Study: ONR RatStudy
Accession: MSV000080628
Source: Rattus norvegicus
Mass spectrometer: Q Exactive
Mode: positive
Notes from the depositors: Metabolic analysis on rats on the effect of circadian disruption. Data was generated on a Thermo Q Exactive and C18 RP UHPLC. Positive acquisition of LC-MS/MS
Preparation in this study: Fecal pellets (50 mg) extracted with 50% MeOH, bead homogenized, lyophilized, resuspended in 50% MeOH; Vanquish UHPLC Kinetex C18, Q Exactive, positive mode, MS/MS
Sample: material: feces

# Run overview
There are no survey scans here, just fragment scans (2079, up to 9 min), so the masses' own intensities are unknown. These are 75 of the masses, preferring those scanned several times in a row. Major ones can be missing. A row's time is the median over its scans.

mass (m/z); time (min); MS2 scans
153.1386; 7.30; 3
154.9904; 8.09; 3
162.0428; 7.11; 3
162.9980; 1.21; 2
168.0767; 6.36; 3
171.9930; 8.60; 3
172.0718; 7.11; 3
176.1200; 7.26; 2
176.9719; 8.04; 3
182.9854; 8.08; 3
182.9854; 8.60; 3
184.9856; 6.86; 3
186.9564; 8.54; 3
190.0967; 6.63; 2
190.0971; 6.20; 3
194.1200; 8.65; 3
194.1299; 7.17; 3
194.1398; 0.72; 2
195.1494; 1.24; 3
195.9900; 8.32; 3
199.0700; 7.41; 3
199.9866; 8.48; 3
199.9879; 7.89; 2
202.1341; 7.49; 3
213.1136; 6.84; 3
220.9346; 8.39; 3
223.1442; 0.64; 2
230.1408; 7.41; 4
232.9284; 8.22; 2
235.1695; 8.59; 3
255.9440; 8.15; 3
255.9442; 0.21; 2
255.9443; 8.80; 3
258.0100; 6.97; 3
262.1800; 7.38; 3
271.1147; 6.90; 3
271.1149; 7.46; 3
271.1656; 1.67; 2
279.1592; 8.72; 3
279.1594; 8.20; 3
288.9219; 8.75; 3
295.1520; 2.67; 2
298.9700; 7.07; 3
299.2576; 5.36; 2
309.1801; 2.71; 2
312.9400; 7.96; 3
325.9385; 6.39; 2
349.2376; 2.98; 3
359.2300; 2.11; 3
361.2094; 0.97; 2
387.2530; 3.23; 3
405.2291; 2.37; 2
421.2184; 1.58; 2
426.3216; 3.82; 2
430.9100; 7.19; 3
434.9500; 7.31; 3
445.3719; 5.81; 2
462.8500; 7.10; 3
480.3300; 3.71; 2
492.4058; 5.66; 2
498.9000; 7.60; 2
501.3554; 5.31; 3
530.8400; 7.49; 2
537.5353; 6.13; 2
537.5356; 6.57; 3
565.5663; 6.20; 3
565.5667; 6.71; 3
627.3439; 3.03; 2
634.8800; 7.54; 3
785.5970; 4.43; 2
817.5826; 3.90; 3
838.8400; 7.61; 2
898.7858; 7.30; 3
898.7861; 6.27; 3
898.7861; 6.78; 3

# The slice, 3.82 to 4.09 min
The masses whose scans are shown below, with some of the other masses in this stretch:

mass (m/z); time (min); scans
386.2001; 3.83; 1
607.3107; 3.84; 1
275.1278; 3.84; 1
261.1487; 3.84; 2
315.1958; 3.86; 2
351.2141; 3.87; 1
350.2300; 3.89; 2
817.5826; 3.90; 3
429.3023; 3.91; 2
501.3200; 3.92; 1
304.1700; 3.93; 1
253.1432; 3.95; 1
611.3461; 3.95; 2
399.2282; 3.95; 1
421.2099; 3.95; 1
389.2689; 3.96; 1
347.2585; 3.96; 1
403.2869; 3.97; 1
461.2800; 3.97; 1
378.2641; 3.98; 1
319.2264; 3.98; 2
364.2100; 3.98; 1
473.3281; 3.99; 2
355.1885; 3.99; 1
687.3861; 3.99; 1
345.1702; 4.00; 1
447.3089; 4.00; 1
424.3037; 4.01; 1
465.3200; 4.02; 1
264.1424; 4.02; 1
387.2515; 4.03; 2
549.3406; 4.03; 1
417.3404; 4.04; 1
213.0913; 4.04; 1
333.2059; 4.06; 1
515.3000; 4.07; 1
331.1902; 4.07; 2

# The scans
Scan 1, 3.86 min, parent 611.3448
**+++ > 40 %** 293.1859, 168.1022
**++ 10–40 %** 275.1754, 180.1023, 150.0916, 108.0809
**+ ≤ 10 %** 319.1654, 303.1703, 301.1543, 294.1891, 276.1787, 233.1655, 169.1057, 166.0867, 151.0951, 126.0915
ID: Tentative composition C33H47N4O7+. This scan alone may not settle the call. Estimated probability 0.81.
Fragment ions:
- 293.1859 C16H25N2O3+
- 275.1754 C16H23N2O2+
- 233.1655 C14H21N2O+
- 180.1023 C10H14NO2+
- 168.1022 C9H14NO2+
- 150.0916 C9H12NO+
- 126.0915 C7H12NO+
- 108.0809 C7H10N+

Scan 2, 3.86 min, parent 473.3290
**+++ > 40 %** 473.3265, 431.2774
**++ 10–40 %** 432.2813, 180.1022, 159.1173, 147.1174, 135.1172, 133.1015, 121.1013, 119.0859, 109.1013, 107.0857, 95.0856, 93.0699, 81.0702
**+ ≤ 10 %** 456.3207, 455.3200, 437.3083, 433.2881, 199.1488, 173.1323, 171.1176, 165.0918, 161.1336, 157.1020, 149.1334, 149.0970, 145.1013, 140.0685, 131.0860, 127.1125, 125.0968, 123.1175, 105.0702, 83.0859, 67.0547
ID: Tentative composition C29H45O5+. This scan alone may not settle the call. Estimated probability 0.73.
Fragment ions:
- 473.3265 C29H45O5+ (precursor)
- 437.3083 C29H41O3+ (2 H2O lost)
- 431.2774 C26H39O5+ (C3H6 lost)
- 199.1488 C15H19+
- 173.1323 C13H17+
- 171.1176 C13H15+
- 165.0918 C10H13O2+
- 161.1336 C12H17+
- 159.1173 C12H15+
- 157.1020 C12H13+
- 149.1334 C11H17+
- 149.0970 C10H13O+
- 147.1174 C11H15+
- 145.1013 C11H13+
- 135.1172 C10H15+
- 133.1015 C10H13+
- 131.0860 C10H11+
- 127.1125 C8H15O+
- 125.0968 C8H13O+
- 123.1175 C9H15+
- 121.1013 C9H13+
- 119.0859 C9H11+
- 109.1013 C8H13+
- 107.0857 C8H11+
- 105.0702 C8H9+
- 95.0856 C7H11+
- 93.0699 C7H9+
- 83.0859 C6H11+
- 81.0702 C6H9+
- 67.0547 C5H7+

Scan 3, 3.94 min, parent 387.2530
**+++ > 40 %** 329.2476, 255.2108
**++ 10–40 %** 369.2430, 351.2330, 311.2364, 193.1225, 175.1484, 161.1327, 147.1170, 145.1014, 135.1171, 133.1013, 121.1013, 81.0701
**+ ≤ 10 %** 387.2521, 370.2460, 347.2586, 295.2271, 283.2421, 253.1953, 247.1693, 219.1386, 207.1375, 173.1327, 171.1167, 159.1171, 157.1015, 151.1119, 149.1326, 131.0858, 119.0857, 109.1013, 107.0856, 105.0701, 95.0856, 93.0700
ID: Ion formula C24H35O4+; adduct and structure open. Estimated probability 0.97. Class: Steroids and steroid derivatives. This scan alone may not settle the call.
Fragment ions:
- 387.2521 C24H35O4+ (precursor)
- 369.2430 C24H33O3+ (H2O lost)
- 351.2330 C24H31O2+ (2 H2O lost)
- 329.2476 C22H33O2+ (C2H2O2 lost)
- 311.2364 C22H31O+ (C2H4O3 lost)
- 295.2271 C18H31O3+ (C6H4O lost)
- 283.2421 C21H31+ (C3H4O4 lost)
- 255.2108 C19H27+ (C5H8O4 lost)
- 253.1953 C19H25+ (C5H10O4 lost)
- 247.1693 C16H23O2+ (C8H12O2 lost)
- 219.1386 C14H19O2+ (C10H16O2 lost)
- 207.1375 C13H19O2+ (C11H16O2 lost)
- 193.1225 C12H17O2+ (C12H18O2 lost)
- 175.1484 C13H19+
- 173.1327 C13H17+
- 171.1167 C13H15+
- 161.1327 C12H17+
- 159.1171 C12H15+
- 157.1015 C12H13+
- 151.1119 C10H15O+
- 149.1326 C11H17+
- 147.1170 C11H15+
- 145.1014 C11H13+
- 135.1171 C10H15+
- 133.1013 C10H13+
- 131.0858 C10H11+
- 121.1013 C9H13+
- 119.0857 C9H11+
- 109.1013 C8H13+
- 107.0856 C8H11+
- 105.0701 C8H9+
- 95.0856 C7H11+
- 93.0700 C7H9+
- 81.0701 C6H9+

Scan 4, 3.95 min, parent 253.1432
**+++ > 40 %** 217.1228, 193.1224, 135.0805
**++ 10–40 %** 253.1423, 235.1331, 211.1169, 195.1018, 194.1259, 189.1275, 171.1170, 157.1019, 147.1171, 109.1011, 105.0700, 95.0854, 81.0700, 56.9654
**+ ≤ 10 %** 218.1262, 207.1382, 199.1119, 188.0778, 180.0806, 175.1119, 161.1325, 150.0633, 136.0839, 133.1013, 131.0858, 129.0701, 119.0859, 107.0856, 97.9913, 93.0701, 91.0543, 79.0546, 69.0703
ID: C14H21O4+; most likely C14H20O4 as [M+H]+. No structure assigned. Estimated probability 0.82.
Fragment ions:
- 253.1423 C14H21O4+ (precursor)
- 235.1331 C14H19O3+ (H2O lost)
- 217.1228 C14H17O2+ (2 H2O lost)
- 207.1382 C13H19O2+ (CH2O2 lost)
- 199.1119 C14H15O+ (3 H2O lost)
- 195.1018 C11H15O3+ (C3H6O lost)
- 193.1224 C12H17O2+ (C2H4O2 lost)
- 189.1275 C13H17O+ (CH2O2 + H2O lost)
- 175.1119 C12H15O+ (C2H6O3 lost)
- 171.1170 C13H15+
- 161.1325 C12H17+ (C2H4O4 lost)
- 157.1019 C12H13+
- 147.1171 C11H15+ (C3H6O4 lost)
- 135.0805 C9H11O+ (C5H10O3 lost)
- 133.1013 C10H13+ (C4H8O4 lost)
- 131.0858 C10H11+ (C4H10O4 lost)
- 129.0701 C10H9+
- 119.0859 C9H11+ (C5H10O4 lost)
- 109.1011 C8H13+ (C6H8O4 lost)
- 107.0856 C8H11+ (C6H10O4 lost)
- 105.0700 C8H9+ (C6H12O4 lost)
- 95.0854 C7H11+ (C7H10O4 lost)
- 93.0701 C7H9+ (C7H12O4 lost)
- 91.0543 C7H7+ (C7H14O4 lost)
- 81.0700 C6H9+ (C8H12O4 lost)
- 79.0546 C6H7+ (C8H14O4 lost)
- 69.0703 C5H9+ (C9H12O4 lost)

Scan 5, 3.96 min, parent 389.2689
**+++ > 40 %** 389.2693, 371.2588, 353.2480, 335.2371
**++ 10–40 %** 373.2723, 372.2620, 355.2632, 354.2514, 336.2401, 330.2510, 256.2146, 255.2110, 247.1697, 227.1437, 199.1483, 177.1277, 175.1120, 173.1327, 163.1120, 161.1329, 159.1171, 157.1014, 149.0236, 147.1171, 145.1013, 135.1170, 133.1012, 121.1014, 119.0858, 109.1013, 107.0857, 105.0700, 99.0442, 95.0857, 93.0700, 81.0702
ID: Ion formula C24H37O4+; adduct and structure open. Estimated probability 1.00. Class: Steroids and steroid derivatives.
Fragment ions:
- 389.2693 C24H37O4+ (precursor)
- 371.2588 C24H35O3+ (H2O lost)
- 353.2480 C24H33O2+ (2 H2O lost)
- 335.2371 C24H31O+ (3 H2O lost)
- 255.2110 C19H27+ (C5H10O4 lost)
- 247.1697 C16H23O2+ (C8H14O2 lost)
- 227.1437 C16H19O+ (C8H18O3 lost)
- 199.1483 C15H19+ (C9H18O4 lost)
- 177.1277 C12H17O+
- 175.1120 C12H15O+
- 173.1327 C13H17+
- 163.1120 C11H15O+
- 161.1329 C12H17+
- 159.1171 C12H15+
- 157.1014 C12H13+
- 149.0236 C8H5O3+
- 147.1171 C11H15+
- 145.1013 C11H13+
- 135.1170 C10H15+
- 133.1012 C10H13+
- 121.1014 C9H13+
- 119.0858 C9H11+
- 109.1013 C8H13+
- 107.0857 C8H11+
- 105.0700 C8H9+
- 99.0442 C5H7O2+
- 95.0857 C7H11+
- 93.0700 C7H9+
- 81.0702 C6H9+

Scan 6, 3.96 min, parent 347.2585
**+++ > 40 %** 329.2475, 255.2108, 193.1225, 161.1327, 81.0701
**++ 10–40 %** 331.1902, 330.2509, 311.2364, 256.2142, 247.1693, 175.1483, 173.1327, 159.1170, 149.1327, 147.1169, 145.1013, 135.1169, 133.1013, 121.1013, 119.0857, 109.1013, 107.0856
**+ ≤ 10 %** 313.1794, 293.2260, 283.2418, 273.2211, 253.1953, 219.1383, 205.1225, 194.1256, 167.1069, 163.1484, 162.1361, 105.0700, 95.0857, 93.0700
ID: Ion formula C22H35O3+; adduct and structure open. Estimated probability 1.00.
Candidates, with the chance of each:
- CC1C(=O)OC2CC3C4CCC5CC(O)CCC5(C)C4CCC3(C)C21 as [M+H]+: 0.13
- Dinordeoxycholic acid, CC(C(=O)O)C1CCC2C3CCC4CC(O)CCC4(C)C3CC(O)C12C as [M+H-H2O]+: 0.06
- Bis-nor-chenodeoxycholic-acid, CC(C(=O)O)C1CCC2C3C(O)CC4CC(O)CCC4(C)C3CCC12C as [M+H-H2O]+: 0.04
- not listed: 0.77
Fragment ions:
- 329.2475 C22H33O2+ (H2O lost)
- 311.2364 C22H31O+ (2 H2O lost)
- 293.2260 C22H29+ (3 H2O lost)
- 283.2418 C21H31+ (CH2O2 + H2O lost)
- 273.2211 C19H29O+ (C3H6O2 lost)
- 255.2108 C19H27+ (C3H8O3 lost)
- 253.1953 C19H25+
- 247.1693 C16H23O2+ (C6H12O lost)
- 219.1383 C14H19O2+ (C8H16O lost)
- 205.1225 C13H17O2+ (C9H18O lost)
- 193.1225 C12H17O2+ (C10H18O lost)
- 175.1483 C13H19+ (C9H16O3 lost)
- 173.1327 C13H17+ (C9H18O3 lost)
- 167.1069 C10H15O2+ (C12H20O lost)
- 163.1484 C12H19+ (C10H16O3 lost)
- 161.1327 C12H17+ (C10H18O3 lost)
- 159.1170 C12H15+ (C10H20O3 lost)
- 149.1327 C11H17+ (C11H18O3 lost)
- 147.1169 C11H15+
- 145.1013 C11H13+
- 135.1169 C10H15+
- 133.1013 C10H13+
- 121.1013 C9H13+
- 119.0857 C9H11+
- 109.1013 C8H13+
- 107.0856 C8H11+
- 105.0700 C8H9+
- 95.0857 C7H11+
- 93.0700 C7H9+
- 81.0701 C6H9+

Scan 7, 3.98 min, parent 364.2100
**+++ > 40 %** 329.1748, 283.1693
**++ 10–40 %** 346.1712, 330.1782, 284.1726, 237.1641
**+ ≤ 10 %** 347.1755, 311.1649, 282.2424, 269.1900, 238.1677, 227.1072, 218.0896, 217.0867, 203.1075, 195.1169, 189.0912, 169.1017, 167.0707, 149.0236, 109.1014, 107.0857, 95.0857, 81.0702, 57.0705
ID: C20H30NO5+; most likely C20H26O5 as [M+NH4]+. No structure assigned. Estimated probability 0.97. Class: Prenol lipids.
Candidates for C20H26O5 [M+NH4]+, with the chance of each:
- CC(C(=O)O)c1ccc2c(c1)C(O)CC1C(C)(C(=O)O)CCCC21C (in silico): 0.08
- CC(CO)c1ccc2c(c1)C(=O)CC1C(C)(C(=O)O)CCC(O)C21C: 0.05
- not listed: 0.87
Fragment ions:
- 329.1748 C20H25O4+ (H2O + NH3 lost)
- 283.1693 C19H23O2+
- 269.1900 C19H25O+ (CH5NO4 lost)
- 237.1641 C18H21+
- 217.0867 C13H13O3+ (C7H17NO2 lost)
- 203.1075 C13H15O2+ (C7H15NO3 lost)
- 149.0236 C8H5O3+
- 57.0705 C4H9+

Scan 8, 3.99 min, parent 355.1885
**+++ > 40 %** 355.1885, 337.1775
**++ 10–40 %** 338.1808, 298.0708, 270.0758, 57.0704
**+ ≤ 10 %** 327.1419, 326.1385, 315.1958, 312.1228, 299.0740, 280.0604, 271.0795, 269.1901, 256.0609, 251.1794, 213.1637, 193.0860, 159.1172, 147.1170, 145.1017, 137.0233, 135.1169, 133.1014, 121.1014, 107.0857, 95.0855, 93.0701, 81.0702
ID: C20H28NaO4+; most likely C20H28O4 as [M+Na]+. No structure assigned. Estimated probability 0.94.
Fragment ions:
- 355.1885 C20H28NaO4+ (precursor)
- 337.1775 C20H26NaO3+ (H2O lost)
- 315.1958 C20H27O3+ (HNaO lost)
- 269.1901 C19H25O+ (CH3NaO3 lost)
- 57.0704 C4H9+

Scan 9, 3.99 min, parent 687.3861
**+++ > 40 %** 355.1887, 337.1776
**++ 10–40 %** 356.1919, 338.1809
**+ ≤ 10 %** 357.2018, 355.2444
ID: Elutes with scan 8, and the two masses fit one molecule, C20H28O4, as [M+Na]+ there and [2M+Na]+ here. So this ion is probably C40H56NaO8+.
Fragment ions:
- 337.1776 C20H26NaO3+

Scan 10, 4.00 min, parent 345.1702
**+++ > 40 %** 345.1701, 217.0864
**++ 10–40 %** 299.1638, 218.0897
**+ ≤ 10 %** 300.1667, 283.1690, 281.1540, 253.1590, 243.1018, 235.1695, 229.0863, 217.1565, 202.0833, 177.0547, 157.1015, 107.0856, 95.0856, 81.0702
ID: C20H25O5+; most likely C20H24O5 as [M+H]+. No structure assigned. Estimated probability 0.98.
Candidates for C20H24O5 [M+H]+, with the chance of each:
- CC(C(=O)O)c1ccc2c(c1)C(=O)CC1C(C)(C(=O)O)CCCC21C (in silico): 0.19
- CC1(C(=O)O)CCCC2(C)C3=C(CCC12)C(=O)C1=C(CC3)C(=O)OC1: 0.05
- not listed: 0.76
Fragment ions:
- 345.1701 C20H25O5+ (precursor)
- 299.1638 C19H23O3+ (CH2O2 lost)
- 283.1690 C19H23O2+ (CH2O3 lost)
- 253.1590 C18H21O+ (C2H4O4 lost)
- 243.1018 C15H15O3+ (C5H10O2 lost)
- 229.0863 C14H13O3+ (C6H12O2 lost)
- 217.0864 C13H13O3+ (C7H12O2 lost)
- 177.0547 C10H9O3+ (C10H16O2 lost)
- 157.1015 C12H13+ (C8H12O5 lost)

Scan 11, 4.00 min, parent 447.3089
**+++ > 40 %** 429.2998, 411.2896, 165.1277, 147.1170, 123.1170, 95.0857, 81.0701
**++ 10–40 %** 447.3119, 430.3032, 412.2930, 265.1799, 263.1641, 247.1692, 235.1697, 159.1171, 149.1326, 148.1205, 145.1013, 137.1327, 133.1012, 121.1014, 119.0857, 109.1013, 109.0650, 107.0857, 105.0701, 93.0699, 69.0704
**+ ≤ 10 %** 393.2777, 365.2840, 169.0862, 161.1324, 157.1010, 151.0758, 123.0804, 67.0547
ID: Ion formula C27H43O5+; adduct and structure open. Estimated probability 0.93.
Fragment ions:
- 447.3119 C27H43O5+ (precursor)
- 429.2998 C27H41O4+ (H2O lost)
- 411.2896 C27H39O3+ (2 H2O lost)
- 393.2777 C27H37O2+ (3 H2O lost)
- 365.2840 C26H37O+
- 265.1799 C16H25O3+ (C11H18O2 lost)
- 263.1641 C16H23O3+ (C11H20O2 lost)
- 247.1692 C16H23O2+
- 235.1697 C15H23O2+
- 169.0862 C9H13O3+
- 165.1277 C11H17O+
- 161.1324 C12H17+
- 159.1171 C12H15+
- 157.1010 C12H13+
- 151.0758 C9H11O2+
- 149.1326 C11H17+
- 147.1170 C11H15+
- 145.1013 C11H13+
- 137.1327 C10H17+
- 133.1012 C10H13+
- 123.1170 C9H15+
- 123.0804 C8H11O+
- 121.1014 C9H13+
- 119.0857 C9H11+
- 109.1013 C8H13+
- 109.0650 C7H9O+
- 107.0857 C8H11+
- 105.0701 C8H9+
- 95.0857 C7H11+
- 93.0699 C7H9+
- 81.0701 C6H9+
- 69.0704 C5H9+
- 67.0547 C5H7+

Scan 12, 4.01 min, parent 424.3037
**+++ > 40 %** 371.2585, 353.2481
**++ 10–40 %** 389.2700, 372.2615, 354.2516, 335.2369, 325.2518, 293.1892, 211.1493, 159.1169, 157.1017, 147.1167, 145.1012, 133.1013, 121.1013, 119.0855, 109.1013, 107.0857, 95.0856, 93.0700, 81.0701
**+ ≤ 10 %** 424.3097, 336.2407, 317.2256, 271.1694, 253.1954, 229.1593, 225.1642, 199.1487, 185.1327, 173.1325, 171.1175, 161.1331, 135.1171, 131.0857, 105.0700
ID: [M+NH4]+ of C24H38O5. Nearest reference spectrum 3-Dehydrocholic acid, CC(CCC(=O)O)C1CCC2C3C(O)CC4CC(=O)CCC4(C)C3CC(O)C12C; the fit is partial, so an isomer is as likely.
Fragment ions:
- 424.3097 C24H42NO5+ (precursor)
- 371.2585 C24H35O3+ (2 H2O + NH3 lost)
- 353.2481 C24H33O2+
- 335.2369 C24H31O+
- 211.1493 C16H19+
- 199.1487 C15H19+
- 185.1327 C14H17+
- 173.1325 C13H17+
- 171.1175 C13H15+
- 159.1169 C12H15+
- 157.1017 C12H13+
- 147.1167 C11H15+
- 145.1012 C11H13+
- 133.1013 C10H13+
- 131.0857 C10H11+
- 121.1013 C9H13+
- 119.0855 C9H11+
- 107.0857 C8H11+
- 105.0700 C8H9+
- 95.0856 C7H11+
- 93.0700 C7H9+
- 81.0701 C6H9+

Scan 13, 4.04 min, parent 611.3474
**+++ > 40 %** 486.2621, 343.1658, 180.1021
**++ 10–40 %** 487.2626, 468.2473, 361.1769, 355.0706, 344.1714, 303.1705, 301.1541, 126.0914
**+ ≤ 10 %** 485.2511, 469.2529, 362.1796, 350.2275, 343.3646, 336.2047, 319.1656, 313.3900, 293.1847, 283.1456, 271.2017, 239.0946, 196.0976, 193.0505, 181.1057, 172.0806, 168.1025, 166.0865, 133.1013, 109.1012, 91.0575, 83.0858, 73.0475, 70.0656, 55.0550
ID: C33H47N4O7+; most likely C33H46N4O7 as [M+H]+. No structure assigned. This scan alone may not settle the call. Estimated probability 0.84.
Fragment ions:
- 468.2473 C26H34N3O5+ (C7H13NO2 lost)
- 361.1769 C19H25N2O5+
- 355.0706 C18H13NO7+•
- 350.2275 C15H32N3O6+
- 343.1658 C19H23N2O4+
- 319.1656 C17H23N2O4+
- 303.1705 C17H23N2O3+
- 301.1541 C17H21N2O3+
- 283.1456 C17H19N2O2+
- 180.1021 C10H14NO2+
- 168.1025 C9H14NO2+
- 126.0914 C7H12NO+
- 83.0858 C6H11+
- 55.0550 C4H7+

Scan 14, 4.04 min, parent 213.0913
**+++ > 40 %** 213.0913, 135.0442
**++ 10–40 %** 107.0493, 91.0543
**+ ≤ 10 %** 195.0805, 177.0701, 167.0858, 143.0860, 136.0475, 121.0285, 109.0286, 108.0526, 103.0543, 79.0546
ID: Ion formula C14H13O2+; adduct and structure open. Estimated probability 1.00. Class: Stilbenes.
Fragment ions:
- 213.0913 C14H13O2+ (precursor)
- 195.0805 C14H11O+ (H2O lost)
- 167.0858 C13H11+ (CH2O2 lost)
- 135.0442 C8H7O2+ (C6H6 lost)
- 121.0285 C7H5O2+ (C7H8 lost)
- 107.0493 C7H7O+ (C7H6O lost)
- 103.0543 C8H7+ (C6H6O2 lost)
- 91.0543 C7H7+ (C7H6O2 lost)

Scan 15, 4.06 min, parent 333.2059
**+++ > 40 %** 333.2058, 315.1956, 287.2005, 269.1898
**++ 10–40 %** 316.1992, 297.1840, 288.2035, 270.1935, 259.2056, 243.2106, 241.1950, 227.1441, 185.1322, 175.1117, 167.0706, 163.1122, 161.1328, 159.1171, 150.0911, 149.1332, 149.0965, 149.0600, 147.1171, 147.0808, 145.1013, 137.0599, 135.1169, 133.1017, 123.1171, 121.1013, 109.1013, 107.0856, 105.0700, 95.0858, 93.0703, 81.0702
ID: Appears at about the same time as scan 8, and the two masses fit one molecule, C20H28O4, as [M+Na]+ there and [M+H]+ here. The ion is then C20H29O4+.
Fragment ions:
- 333.2058 C20H29O4+ (precursor)
- 315.1956 C20H27O3+ (H2O lost)
- 297.1840 C20H25O2+ (2 H2O lost)
- 287.2005 C19H27O2+ (CH2O2 lost)
- 269.1898 C19H25O+ (CH2O2 + H2O lost)
- 259.2056 C18H27O+ (C2H2O3 lost)
- 243.2106 C18H27+ (C2H2O4 lost)
- 241.1950 C18H25+ (C2H4O4 lost)
- 227.1441 C16H19O+ (C4H10O3 lost)
- 185.1322 C14H17+ (C6H12O4 lost)
- 175.1117 C12H15O+ (C8H14O3 lost)
- 167.0706 C9H11O3+ (C11H18O lost)
- 163.1122 C11H15O+ (C9H14O3 lost)
- 161.1328 C12H17+ (C8H12O4 lost)
- 159.1171 C12H15+ (C8H14O4 lost)
- 149.1332 C11H17+ (C9H12O4 lost)
- 149.0965 C10H13O+ (C10H16O3 lost)
- 149.0600 C9H9O2+ (C11H20O2 lost)
- 147.1171 C11H15+ (C9H14O4 lost)
- 147.0808 C10H11O+ (C10H18O3 lost)
- 145.1013 C11H13+ (C9H16O4 lost)
- 137.0599 C8H9O2+ (C12H20O2 lost)
- 135.1169 C10H15+ (C10H14O4 lost)
- 133.1017 C10H13+
- 123.1171 C9H15+
- 121.1013 C9H13+
- 109.1013 C8H13+
- 107.0856 C8H11+
- 105.0700 C8H9+
- 95.0858 C7H11+
- 93.0703 C7H9+
- 81.0702 C6H9+

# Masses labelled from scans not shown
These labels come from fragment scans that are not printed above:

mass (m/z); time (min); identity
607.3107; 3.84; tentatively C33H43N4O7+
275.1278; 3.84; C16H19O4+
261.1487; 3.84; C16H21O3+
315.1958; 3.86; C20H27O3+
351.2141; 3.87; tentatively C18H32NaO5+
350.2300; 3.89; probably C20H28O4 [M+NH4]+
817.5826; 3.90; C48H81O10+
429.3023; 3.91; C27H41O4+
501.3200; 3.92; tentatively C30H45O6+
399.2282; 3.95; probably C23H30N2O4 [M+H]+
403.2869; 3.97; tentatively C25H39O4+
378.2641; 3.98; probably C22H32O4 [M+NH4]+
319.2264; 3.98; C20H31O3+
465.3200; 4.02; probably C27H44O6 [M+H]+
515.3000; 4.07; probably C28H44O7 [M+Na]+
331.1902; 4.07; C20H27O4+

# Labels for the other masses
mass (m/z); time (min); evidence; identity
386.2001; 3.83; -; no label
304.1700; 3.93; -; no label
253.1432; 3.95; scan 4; probably C14H20O4 [M+H]+
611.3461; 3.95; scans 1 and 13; probably C33H46N4O7 [M+H]+
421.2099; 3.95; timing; probably [M+Na]+ of the molecule that gives 399.2282 (C23H30N2O4)
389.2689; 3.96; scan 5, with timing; probably [M+H-H2O]+ of the molecule that gives 424.3037 (tentatively 3-Dehydrocholic acid or an isomer)
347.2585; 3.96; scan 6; C22H35O3+
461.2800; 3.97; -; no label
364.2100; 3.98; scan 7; probably C20H26O5 [M+NH4]+
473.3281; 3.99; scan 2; tentatively C29H45O5+
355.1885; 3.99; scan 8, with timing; probably [M+Na]+ of the molecule that gives 333.2059 (C20H28O4)
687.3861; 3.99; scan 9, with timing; probably [2M+Na]+ of the molecule that gives 333.2059 (C20H28O4)
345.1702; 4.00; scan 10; probably C20H24O5 [M+H]+
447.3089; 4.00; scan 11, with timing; probably [M+H-H2O]+ of the molecule that gives 465.3200 (C27H44O6)
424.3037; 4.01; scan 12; tentatively 3-Dehydrocholic acid or an isomer, C24H38O5 [M+NH4]+
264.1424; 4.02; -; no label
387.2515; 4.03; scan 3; probably C24H35O4+
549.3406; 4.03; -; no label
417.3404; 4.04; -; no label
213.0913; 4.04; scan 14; C14H13O2+
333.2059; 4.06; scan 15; probably C20H28O4 [M+H]+

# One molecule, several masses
- At 3.95 min, 2 masses probably come from one molecule, C23H30N2O4: 399.2282 [M+H]+ and 421.2099 [M+Na]+.
- At 4.01 min, 2 masses probably come from one molecule, tentatively 3-Dehydrocholic acid or an isomer (C24H38O5): 424.3037 [M+NH4]+ and 389.2689 [M+H-H2O]+.
- At 4.02 min, 2 masses probably come from one molecule, C27H44O6: 465.3200 [M+H]+ and 447.3089 [M+H-H2O]+.
- At 4.06 min, 3 masses probably come from one molecule, C20H28O4: 333.2059 [M+H]+, 355.1885 [M+Na]+ and 687.3861 [2M+Na]+.